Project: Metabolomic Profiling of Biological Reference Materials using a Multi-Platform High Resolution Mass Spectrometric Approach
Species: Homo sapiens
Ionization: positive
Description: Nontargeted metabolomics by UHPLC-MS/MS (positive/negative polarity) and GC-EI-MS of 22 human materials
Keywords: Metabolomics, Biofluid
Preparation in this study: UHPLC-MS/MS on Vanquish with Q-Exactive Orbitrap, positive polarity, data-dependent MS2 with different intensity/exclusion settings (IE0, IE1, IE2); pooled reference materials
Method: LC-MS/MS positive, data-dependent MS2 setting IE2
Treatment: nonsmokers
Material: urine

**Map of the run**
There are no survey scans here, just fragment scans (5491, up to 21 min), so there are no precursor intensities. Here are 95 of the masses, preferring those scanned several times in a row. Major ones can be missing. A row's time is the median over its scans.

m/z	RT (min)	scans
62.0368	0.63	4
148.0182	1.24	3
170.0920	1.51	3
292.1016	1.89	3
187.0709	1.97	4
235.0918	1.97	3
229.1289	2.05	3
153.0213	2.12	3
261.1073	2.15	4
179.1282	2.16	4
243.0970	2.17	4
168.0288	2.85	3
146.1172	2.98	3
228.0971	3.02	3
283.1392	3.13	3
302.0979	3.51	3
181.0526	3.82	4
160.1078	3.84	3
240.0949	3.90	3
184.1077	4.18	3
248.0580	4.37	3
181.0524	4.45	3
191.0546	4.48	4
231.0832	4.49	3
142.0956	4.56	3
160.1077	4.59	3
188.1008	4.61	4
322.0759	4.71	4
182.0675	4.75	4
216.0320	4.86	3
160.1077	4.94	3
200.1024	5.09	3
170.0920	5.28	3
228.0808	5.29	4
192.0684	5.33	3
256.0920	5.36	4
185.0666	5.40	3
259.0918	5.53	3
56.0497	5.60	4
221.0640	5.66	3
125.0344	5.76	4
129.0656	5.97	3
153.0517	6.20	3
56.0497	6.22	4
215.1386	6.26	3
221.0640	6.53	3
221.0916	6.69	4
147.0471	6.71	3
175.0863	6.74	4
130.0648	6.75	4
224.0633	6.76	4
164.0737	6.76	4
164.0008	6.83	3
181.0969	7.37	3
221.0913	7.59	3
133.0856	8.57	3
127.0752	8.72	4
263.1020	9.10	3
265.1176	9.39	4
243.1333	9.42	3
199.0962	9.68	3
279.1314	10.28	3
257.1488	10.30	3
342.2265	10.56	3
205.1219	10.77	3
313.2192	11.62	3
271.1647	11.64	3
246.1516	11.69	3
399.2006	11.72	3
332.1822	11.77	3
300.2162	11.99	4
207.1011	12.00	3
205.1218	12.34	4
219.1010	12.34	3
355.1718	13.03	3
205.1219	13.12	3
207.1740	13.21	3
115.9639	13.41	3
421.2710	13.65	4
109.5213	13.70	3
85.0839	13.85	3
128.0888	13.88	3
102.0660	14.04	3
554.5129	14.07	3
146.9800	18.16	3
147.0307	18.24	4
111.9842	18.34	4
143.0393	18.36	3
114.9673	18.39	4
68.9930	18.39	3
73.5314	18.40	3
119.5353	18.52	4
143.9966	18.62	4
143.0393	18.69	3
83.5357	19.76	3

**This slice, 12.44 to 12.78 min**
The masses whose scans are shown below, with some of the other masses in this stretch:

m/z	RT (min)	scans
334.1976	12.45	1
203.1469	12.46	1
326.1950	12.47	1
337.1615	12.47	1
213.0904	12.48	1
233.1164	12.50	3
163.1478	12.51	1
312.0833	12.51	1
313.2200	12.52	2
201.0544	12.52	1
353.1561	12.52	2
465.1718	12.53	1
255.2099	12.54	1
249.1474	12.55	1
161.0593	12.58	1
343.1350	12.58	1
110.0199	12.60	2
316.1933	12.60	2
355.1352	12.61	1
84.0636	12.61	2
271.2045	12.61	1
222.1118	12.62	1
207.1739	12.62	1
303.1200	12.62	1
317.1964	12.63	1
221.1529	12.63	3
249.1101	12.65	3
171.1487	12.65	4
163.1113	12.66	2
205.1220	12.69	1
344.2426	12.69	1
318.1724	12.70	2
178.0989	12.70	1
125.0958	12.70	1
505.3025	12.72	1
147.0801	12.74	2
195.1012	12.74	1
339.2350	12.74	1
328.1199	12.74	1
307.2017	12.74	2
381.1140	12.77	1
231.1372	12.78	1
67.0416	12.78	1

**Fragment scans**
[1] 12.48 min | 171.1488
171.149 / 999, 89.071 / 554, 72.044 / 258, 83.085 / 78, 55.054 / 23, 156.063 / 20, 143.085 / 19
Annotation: Fragments: 89.071 C3H9N2O+, 83.085 C6H11+, 72.044 C3H6NO+, 55.054 C4H7+. C9H19N2O+; most likely C9H18N2O as [M+H]+. No structure assigned. (p = 0.91).
Ranked candidates for C9H18N2O [M+H]+:
- 3-Cyclohexyl-1,1-dimethylurea, CN(C)C(=O)NC1CCCCC1 (0.37)
- something else (0.63)

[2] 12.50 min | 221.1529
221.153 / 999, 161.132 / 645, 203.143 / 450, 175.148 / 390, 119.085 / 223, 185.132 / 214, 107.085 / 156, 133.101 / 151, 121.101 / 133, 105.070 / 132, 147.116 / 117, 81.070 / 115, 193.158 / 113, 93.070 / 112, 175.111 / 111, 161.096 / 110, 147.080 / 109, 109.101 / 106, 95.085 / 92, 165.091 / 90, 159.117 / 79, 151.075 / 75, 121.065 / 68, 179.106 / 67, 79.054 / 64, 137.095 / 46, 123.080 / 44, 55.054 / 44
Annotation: Composition C14H21O2+; not identified further. (p = 1.00)

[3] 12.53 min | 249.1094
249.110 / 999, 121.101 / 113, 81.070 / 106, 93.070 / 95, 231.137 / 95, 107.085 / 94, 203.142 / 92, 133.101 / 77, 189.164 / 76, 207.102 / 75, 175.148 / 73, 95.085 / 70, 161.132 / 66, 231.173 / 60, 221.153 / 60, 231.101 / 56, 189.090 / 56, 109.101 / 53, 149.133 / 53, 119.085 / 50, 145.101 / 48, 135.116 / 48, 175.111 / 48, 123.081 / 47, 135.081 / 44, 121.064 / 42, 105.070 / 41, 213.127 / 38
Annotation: Composition C12H18NaO4+; not identified further. This ion alone may not settle the call. (p = 0.96)

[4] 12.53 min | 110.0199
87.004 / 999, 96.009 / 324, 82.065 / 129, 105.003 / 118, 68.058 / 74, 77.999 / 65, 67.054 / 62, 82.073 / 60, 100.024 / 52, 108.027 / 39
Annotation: Likely inorganic or metal-containing ion. (p = 0.92)

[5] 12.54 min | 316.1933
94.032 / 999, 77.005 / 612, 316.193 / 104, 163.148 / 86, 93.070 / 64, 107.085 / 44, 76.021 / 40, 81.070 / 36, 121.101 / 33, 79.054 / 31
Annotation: Composition C16H30NO3S+; not identified further. (p = 0.92)

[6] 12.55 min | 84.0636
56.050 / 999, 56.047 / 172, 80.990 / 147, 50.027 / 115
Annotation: C4H7N2+; most likely C4H6N2 as [M+H]+. No structure assigned. What was isolated is the M+1 isotope of that ion. (p = 0.75)

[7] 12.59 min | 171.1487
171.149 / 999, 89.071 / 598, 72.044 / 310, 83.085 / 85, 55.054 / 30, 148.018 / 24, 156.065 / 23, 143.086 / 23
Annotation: Fragments: 89.071 C3H9N2O+, 83.085 C6H11+, 72.044 C3H6NO+, 55.054 C4H7+. C9H19N2O+; most likely C9H18N2O as [M+H]+. No structure assigned. (p = 0.92).
Ranked candidates for C9H18N2O [M+H]+:
- 3-Cyclohexyl-1,1-dimethylurea, CN(C)C(=O)NC1CCCCC1 (0.37)
- something else (0.63)

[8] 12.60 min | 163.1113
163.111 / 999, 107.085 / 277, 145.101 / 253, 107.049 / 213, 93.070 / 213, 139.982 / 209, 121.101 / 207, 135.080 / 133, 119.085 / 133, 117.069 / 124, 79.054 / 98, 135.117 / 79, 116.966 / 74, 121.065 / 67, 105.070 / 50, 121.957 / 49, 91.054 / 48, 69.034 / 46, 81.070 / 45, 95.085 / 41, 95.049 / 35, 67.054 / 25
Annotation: Fragment formulas: 145.101 C11H13+, 107.085 C8H11+, 107.049 C7H7O+. Composition C11H15O+; not identified further. (p = 1.00)

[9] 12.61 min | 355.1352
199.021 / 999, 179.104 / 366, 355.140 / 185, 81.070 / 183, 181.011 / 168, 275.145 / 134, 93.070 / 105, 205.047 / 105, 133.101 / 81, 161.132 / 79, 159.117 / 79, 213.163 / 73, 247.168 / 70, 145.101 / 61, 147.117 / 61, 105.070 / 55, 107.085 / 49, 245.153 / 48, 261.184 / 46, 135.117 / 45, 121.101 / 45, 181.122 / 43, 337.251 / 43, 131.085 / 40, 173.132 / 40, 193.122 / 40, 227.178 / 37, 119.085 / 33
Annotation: Assigned product ions: 199.021 C6H8NaO6+, 181.011 C6H6NaO5+, 179.104 C9H16NaO2+, 81.070 C6H9+. C15H24NaO8+; most likely C15H24O8 as [M+Na]+. No structure assigned. (p = 0.97)

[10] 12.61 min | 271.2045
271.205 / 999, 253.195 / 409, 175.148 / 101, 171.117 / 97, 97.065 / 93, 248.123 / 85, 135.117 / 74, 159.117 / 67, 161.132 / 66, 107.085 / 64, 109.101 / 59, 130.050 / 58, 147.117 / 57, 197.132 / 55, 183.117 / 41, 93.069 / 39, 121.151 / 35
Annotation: Composition C19H27O+; not identified further. (p = 1.00) Likely class: Steroids and steroid derivatives.

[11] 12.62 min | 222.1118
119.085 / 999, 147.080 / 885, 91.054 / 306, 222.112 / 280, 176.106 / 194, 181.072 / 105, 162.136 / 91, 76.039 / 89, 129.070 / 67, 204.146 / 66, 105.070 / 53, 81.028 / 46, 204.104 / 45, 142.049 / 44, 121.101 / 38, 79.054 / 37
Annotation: Assigned product ions: 176.106 C11H14NO+, 147.080 C10H11O+, 119.085 C9H11+, 91.054 C7H7+. Composition C12H16NO3+; not identified further. (p = 1.00) Likely class: Carboxylic acids and derivatives.

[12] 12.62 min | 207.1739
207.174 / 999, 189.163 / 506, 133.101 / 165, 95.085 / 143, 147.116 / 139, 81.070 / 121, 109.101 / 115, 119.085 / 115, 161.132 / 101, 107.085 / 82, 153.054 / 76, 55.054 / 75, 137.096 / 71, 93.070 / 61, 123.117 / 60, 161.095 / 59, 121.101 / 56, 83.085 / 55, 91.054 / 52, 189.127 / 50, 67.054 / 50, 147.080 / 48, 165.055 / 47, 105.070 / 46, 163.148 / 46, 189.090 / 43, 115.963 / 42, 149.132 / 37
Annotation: Assigned product ions: 189.163 C14H21+, 147.116 C11H15+, 133.101 C10H13+, 95.085 C7H11+. Composition C14H23O+; not identified further. (p = 1.00)

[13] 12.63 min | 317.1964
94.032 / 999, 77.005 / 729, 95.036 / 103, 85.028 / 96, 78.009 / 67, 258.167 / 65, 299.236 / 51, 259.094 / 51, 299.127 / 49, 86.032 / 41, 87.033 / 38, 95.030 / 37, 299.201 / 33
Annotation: Tentative composition C16H30NO3S+. What was isolated is the M+1 isotope of that ion. (p = 0.81)

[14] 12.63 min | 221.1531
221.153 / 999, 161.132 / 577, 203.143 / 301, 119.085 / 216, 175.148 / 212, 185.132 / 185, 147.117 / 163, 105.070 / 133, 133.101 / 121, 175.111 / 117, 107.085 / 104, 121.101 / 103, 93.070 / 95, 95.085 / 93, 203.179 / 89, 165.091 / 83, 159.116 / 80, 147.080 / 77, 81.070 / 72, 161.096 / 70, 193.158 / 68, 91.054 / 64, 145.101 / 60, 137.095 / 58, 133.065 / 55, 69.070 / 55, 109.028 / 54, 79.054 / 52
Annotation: Assigned product ions: 203.143 C14H19O+, 175.148 C13H19+, 161.132 C12H17+, 119.085 C9H11+. Composition C14H21O2+; not identified further. (p = 1.00)

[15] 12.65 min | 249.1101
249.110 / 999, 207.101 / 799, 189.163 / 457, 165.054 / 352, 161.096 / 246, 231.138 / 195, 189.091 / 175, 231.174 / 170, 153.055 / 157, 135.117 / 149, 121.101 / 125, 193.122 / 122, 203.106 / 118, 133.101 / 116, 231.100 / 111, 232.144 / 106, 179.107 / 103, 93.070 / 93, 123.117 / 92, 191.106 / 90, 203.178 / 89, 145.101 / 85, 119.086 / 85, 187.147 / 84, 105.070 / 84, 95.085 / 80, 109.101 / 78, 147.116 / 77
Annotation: Losses from the precursor: H2O to 231.100, CH2O2 to 203.106. Fragments with one fitting formula: 135.117 C10H15+, 133.101 C10H13+, 123.117 C9H15+, 121.101 C9H13+, 93.070 C7H9+.

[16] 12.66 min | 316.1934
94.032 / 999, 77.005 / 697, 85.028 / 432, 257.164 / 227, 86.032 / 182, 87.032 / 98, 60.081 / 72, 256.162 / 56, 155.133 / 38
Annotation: Tentative composition C16H30NO3S+. This scan alone may not settle the call. (p = 0.87)

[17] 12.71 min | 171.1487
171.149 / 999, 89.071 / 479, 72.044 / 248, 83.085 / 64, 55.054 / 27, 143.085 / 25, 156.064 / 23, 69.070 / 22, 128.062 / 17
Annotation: Peaks explained: 89.071 C3H9N2O+, 72.044 C3H6NO+. C9H19N2O+; most likely C9H18N2O as [M+H]+. No structure assigned. (p = 0.92).
Ranked candidates for C9H18N2O [M+H]+:
- 3-Cyclohexyl-1,1-dimethylurea, CN(C)C(=O)NC1CCCCC1 (0.37)
- something else (0.63)

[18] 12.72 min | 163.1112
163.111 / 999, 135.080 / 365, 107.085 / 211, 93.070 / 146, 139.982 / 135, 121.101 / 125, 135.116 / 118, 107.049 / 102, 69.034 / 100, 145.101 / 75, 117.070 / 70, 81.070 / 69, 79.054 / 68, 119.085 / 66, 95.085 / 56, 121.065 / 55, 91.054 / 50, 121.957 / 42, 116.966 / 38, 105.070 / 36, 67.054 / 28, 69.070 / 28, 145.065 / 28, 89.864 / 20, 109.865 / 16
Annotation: Fragment formulas: 135.080 C9H11O+, 107.085 C8H11+. Composition C11H15O+; not identified further. (p = 1.00)

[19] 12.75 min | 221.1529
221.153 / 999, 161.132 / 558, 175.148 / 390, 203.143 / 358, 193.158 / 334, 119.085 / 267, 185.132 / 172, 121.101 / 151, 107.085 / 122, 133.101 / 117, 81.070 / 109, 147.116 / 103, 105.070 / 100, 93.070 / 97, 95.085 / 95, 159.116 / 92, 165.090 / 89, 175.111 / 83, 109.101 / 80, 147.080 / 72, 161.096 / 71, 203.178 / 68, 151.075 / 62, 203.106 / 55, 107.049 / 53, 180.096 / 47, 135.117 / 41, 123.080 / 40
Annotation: Peaks explained: 175.148 C13H19+, 161.132 C12H17+. Composition C14H21O2+; not identified further. (p = 1.00)

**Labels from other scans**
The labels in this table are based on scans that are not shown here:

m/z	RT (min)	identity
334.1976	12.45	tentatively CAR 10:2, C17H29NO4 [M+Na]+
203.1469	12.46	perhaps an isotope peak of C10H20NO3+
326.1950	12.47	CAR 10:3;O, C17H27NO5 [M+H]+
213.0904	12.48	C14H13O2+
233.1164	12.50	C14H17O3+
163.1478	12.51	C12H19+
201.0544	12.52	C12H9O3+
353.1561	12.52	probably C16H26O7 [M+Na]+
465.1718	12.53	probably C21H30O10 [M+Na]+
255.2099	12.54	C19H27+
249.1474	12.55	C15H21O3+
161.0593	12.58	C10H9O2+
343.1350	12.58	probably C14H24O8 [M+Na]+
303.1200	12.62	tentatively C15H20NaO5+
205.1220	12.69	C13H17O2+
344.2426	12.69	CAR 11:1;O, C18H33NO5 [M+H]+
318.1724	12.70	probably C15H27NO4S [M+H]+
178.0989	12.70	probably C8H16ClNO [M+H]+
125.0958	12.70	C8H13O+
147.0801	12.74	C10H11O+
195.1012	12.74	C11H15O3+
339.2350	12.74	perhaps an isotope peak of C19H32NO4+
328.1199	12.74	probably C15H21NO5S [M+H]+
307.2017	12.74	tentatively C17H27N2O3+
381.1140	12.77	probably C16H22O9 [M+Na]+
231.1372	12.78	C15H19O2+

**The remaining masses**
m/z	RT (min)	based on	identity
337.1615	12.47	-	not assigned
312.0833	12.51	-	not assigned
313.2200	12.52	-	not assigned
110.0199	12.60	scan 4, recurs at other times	probably an inorganic or metal-containing ion (perhaps background, or a peak's tail)
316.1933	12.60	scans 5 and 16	C16H30NO3S+
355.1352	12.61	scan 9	probably C15H24O8 [M+Na]+
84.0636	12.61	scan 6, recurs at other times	perhaps an isotope peak of C4H7N2+ (perhaps background, or a peak's tail)
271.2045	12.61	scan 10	C19H27O+
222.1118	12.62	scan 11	C12H16NO3+
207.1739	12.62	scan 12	C14H23O+
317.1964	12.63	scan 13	perhaps an isotope peak of C16H30NO3S+
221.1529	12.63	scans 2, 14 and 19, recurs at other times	C14H21O2+ (perhaps background, or a peak's tail)
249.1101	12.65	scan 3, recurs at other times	probably C12H18NaO4+ (perhaps background, or a peak's tail)
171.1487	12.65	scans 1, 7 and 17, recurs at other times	probably C9H18N2O [M+H]+ (perhaps background, or a peak's tail)
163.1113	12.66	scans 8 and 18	C11H15O+
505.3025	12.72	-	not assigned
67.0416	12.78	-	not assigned